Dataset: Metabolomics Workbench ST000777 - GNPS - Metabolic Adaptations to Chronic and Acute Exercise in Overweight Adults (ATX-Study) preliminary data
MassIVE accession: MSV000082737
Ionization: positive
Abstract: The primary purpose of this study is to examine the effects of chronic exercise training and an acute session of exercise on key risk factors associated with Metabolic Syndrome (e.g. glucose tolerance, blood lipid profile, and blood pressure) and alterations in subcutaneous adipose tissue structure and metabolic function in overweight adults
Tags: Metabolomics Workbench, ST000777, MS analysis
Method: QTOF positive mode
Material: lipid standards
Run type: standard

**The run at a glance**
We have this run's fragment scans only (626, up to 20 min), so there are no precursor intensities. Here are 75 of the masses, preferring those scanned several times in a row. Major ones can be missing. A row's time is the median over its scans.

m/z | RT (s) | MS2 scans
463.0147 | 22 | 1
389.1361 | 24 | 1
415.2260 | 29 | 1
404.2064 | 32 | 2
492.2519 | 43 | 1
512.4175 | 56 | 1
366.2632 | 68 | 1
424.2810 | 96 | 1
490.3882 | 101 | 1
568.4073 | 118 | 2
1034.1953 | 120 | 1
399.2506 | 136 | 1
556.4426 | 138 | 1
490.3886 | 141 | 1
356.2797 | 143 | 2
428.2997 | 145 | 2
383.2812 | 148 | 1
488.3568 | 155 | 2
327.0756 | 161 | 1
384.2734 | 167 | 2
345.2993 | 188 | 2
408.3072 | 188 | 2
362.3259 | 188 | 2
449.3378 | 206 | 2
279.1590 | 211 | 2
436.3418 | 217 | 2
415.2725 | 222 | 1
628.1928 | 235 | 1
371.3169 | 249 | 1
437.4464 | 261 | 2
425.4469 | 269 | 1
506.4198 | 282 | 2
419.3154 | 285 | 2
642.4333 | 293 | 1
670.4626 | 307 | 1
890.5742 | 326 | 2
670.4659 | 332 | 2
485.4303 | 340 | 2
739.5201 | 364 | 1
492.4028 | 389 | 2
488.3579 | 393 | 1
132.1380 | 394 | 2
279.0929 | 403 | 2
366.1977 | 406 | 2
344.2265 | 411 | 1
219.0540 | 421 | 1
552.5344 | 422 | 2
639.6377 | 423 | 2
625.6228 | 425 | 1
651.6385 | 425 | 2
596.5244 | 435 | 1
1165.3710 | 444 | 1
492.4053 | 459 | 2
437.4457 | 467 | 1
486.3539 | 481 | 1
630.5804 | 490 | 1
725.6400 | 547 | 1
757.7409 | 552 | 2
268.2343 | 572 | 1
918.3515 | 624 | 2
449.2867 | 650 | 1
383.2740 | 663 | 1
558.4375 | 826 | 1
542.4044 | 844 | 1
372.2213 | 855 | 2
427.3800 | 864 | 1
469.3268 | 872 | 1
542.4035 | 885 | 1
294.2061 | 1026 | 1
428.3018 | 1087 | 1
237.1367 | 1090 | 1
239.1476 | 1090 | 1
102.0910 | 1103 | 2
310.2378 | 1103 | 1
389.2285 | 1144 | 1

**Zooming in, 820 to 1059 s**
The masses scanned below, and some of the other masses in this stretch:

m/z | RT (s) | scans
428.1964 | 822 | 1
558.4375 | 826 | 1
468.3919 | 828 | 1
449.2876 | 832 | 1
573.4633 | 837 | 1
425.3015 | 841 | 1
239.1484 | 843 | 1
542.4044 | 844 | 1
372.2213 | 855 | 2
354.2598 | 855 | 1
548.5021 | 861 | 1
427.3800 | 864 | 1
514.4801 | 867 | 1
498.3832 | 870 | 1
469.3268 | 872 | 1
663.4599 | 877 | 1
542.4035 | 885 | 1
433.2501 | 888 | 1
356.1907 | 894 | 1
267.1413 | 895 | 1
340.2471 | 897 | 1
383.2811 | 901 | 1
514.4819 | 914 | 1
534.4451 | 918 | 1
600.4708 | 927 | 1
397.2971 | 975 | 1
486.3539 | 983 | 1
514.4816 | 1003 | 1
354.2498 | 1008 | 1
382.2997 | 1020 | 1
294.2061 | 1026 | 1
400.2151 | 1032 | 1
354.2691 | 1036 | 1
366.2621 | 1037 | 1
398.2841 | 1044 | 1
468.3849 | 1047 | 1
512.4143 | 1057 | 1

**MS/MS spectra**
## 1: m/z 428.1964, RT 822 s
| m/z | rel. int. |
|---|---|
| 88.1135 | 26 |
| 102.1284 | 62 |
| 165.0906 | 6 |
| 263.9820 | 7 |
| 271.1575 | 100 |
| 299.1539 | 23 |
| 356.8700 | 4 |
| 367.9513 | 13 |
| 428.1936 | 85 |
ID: Candidate ion formulas, none certain: C26H26N3O3+ 0.24; C24H31NO4P+ 0.12. Precursor loses C5H7NO3 to 299.1539. Fragments with one fitting formula: 102.1284 C6H16N+.

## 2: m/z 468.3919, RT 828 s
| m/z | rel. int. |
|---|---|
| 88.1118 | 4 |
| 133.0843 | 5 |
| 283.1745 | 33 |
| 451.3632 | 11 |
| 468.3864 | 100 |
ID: Ion C24H54NO7+, likely [M+NH4]+ of C24H50O7; structure open. Class: Organooxygen compounds.
Peak formulas, by exact mass:
  468.3864 = precursor
  451.3632 = C24H51O7+ (loss of NH3)
  283.1745 = C12H27O7+
Candidates for C24H50O7 [M+NH4]+, with the chance of each:
  0.18 Hexaethylene glycol monododecyl ether, CCCCCCCCCCCCOCCOCCOCCOCCOCCOCCO
  0.08 CCCCCCCCCCC(C)OCCOCCOCCOCCOCCOCCO (in silico)
  0.74 something else

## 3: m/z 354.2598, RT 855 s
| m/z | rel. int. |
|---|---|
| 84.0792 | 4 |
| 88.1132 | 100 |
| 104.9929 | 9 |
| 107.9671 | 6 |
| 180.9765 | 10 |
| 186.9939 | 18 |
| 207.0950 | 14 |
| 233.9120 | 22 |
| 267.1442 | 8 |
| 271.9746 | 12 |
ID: Ion formula probably C20H36NO4+.
Peak formulas, by exact mass:
  88.1132 = C5H14N+

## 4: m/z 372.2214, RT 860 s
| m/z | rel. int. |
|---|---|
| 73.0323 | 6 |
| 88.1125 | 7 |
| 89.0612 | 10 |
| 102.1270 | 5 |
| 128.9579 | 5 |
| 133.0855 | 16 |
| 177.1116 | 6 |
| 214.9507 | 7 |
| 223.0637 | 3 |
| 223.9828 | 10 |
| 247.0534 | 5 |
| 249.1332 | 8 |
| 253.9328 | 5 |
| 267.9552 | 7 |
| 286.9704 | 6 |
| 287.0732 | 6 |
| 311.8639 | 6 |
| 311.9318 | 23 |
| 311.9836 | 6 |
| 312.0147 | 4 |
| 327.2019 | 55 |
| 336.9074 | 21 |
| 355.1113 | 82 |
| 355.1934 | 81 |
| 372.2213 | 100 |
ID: Precursor loses CH3NO to 327.2019. Fragments with one fitting formula: 102.1270 C6H16N+, 88.1125 C5H14N+.

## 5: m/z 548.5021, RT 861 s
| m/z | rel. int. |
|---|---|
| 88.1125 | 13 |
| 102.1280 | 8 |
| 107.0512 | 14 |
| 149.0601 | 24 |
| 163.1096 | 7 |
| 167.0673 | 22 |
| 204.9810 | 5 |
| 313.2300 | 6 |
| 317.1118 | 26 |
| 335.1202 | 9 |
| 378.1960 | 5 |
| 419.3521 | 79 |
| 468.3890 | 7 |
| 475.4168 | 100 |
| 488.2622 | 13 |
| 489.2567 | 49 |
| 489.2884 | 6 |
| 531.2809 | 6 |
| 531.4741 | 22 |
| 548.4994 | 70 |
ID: Tentatively Irganox 1076, CCCCCCCCCCCCCCCCCCOC(=O)CCc1cc(C(C)(C)C)c(O)c(C(C)(C)C)c1 or a related isomer (C35H62O3, [M+NH4]+). A better scan would help confirm this.
Peak formulas, by exact mass:
  548.4994 = precursor
  531.4741 = C35H63O3+ (loss of NH3)
  475.4168 = C31H55O3+ (loss of C4H11N)
  419.3521 = C27H47O3+
  149.0601 = C9H9O2+

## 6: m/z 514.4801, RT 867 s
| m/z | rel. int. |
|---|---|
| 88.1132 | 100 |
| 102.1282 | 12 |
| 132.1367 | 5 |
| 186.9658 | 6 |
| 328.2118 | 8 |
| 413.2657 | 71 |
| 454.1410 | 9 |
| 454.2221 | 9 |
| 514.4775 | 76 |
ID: Fragments with one fitting formula: 102.1282 C6H16N+, 88.1132 C5H14N+.

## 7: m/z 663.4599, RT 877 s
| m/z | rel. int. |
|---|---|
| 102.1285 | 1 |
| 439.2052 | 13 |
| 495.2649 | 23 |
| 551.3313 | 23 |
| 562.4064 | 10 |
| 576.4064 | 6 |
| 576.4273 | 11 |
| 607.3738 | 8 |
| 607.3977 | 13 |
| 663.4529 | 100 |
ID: Precursor loses C4H8 to 607.3977. Fragments with one fitting formula: 102.1285 C6H16N+.

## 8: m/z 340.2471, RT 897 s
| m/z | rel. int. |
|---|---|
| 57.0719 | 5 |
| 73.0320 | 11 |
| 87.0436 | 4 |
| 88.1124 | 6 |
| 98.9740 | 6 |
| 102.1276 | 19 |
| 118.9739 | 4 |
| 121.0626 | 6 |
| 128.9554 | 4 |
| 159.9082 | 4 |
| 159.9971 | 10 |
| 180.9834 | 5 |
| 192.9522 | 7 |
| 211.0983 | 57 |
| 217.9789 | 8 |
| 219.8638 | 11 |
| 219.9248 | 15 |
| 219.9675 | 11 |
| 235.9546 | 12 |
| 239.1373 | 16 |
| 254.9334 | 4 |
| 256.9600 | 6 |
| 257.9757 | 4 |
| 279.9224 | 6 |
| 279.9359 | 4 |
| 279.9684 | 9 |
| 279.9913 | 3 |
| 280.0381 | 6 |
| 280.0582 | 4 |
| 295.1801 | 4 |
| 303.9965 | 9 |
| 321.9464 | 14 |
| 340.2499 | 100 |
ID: Ion formula probably C19H34NO4+.

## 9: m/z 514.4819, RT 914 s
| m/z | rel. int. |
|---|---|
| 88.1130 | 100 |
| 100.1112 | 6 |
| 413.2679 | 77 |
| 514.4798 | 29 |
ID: Fragments with one fitting formula: 100.1112 C6H14N+, 88.1130 C5H14N+.

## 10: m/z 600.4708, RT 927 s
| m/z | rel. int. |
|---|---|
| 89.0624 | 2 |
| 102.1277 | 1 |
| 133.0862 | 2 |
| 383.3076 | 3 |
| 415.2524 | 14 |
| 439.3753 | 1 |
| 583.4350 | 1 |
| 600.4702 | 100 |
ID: Tentatively Polidocanol, CCCCCCCCCCCCOCCOCCOCCOCCOCCOCCOCCOCCOCCO or a related isomer (C30H62O10, [M+NH4]+).
Peak formulas, by exact mass:
  600.4702 = precursor
  439.3753 = C27H51O4+
  415.2524 = C18H39O10+
  133.0862 = C6H13O3+

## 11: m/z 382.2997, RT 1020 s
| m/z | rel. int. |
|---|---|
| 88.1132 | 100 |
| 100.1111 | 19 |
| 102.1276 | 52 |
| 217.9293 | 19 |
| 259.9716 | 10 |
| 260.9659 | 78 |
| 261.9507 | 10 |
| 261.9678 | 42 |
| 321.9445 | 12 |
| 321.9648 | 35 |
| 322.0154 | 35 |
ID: Fragments with one fitting formula: 102.1276 C6H16N+, 100.1111 C6H14N+, 88.1132 C5H14N+.

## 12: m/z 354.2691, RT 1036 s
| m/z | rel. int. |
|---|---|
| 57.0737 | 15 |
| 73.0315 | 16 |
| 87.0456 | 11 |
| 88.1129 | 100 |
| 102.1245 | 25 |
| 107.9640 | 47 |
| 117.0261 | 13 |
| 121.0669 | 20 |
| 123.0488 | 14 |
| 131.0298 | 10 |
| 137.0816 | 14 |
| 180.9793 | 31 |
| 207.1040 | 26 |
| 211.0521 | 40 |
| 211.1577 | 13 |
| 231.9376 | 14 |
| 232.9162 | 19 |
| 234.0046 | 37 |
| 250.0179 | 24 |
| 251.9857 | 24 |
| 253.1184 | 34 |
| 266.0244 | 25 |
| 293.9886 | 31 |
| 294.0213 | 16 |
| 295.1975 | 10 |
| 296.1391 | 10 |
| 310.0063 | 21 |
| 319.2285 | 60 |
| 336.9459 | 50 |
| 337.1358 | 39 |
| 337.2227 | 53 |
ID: Precursor loses C3H9N to 295.1975. Fragments with one fitting formula: 88.1129 C5H14N+.

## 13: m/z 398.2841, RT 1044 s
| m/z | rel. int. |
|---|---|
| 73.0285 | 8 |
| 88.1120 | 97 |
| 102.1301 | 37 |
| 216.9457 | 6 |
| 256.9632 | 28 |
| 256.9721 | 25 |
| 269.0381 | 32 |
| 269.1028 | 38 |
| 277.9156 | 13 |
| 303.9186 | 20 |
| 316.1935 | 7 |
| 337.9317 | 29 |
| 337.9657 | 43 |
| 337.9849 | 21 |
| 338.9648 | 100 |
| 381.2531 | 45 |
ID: Fragments with one fitting formula: 88.1120 C5H14N+, 73.0285 C3H5O2+.

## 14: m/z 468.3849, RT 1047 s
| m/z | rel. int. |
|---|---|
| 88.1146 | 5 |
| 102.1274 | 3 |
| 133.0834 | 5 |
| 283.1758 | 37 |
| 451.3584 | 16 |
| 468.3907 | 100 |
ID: Precursor loses NH3 to 451.3584. Fragments with one fitting formula: 102.1274 C6H16N+.

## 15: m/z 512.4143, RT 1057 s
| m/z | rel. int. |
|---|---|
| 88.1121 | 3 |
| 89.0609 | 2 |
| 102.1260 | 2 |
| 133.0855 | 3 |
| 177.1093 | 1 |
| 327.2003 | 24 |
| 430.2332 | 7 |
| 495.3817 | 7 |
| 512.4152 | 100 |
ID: Ion C26H58NO8+, likely [M+NH4]+ of C26H54O8; structure open. Class: Organooxygen compounds.
Peak formulas, by exact mass:
  512.4152 = precursor
  327.2003 = C14H31O8+
  133.0855 = C6H13O3+
  89.0609 = C4H9O2+
Candidates for C26H54O8 [M+NH4]+, with the chance of each:
  0.13 Dodecylheptaglycol, CCCCCCCCCCCCOCCOCCOCCOCCOCCOCCOCCO
  0.07 CCCCCCCCCCC(C)OCCOCCOCCOCCOCCOCCOCCO (in silico)
  0.06 CCCCCCCC(CCCC)OCCOCCOCCOCCOCCOCCOCCO
  0.74 something else

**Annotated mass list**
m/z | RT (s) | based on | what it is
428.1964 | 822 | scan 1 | unknown
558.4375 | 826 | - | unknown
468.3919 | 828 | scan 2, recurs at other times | probably C24H50O7 [M+NH4]+ (perhaps background, or a peak's tail)
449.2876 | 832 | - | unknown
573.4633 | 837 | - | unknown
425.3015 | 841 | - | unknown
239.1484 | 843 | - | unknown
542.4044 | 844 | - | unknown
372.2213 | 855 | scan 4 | unknown
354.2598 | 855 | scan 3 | tentatively C20H36NO4+
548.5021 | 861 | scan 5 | tentatively Irganox 1076 or an isomer, C35H62O3 [M+NH4]+, usually a lab contaminant
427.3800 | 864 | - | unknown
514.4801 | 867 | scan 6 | unknown
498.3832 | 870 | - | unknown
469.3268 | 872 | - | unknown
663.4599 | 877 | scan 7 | unknown
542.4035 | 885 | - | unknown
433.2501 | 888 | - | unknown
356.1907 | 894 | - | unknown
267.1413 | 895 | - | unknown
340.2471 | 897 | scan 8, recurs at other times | tentatively C19H34NO4+ (perhaps background, or a peak's tail)
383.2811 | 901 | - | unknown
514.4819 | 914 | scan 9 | unknown
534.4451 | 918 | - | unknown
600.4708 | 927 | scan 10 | tentatively Polidocanol or an isomer, C30H62O10 [M+NH4]+, usually a lab contaminant
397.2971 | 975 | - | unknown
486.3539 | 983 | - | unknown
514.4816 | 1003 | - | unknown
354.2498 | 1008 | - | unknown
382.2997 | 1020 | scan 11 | unknown
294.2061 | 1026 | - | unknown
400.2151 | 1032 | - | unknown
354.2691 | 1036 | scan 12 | unknown
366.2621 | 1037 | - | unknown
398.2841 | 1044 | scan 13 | unknown
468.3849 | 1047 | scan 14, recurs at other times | unknown (perhaps background, or a peak's tail)
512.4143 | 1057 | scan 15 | probably C26H54O8 [M+NH4]+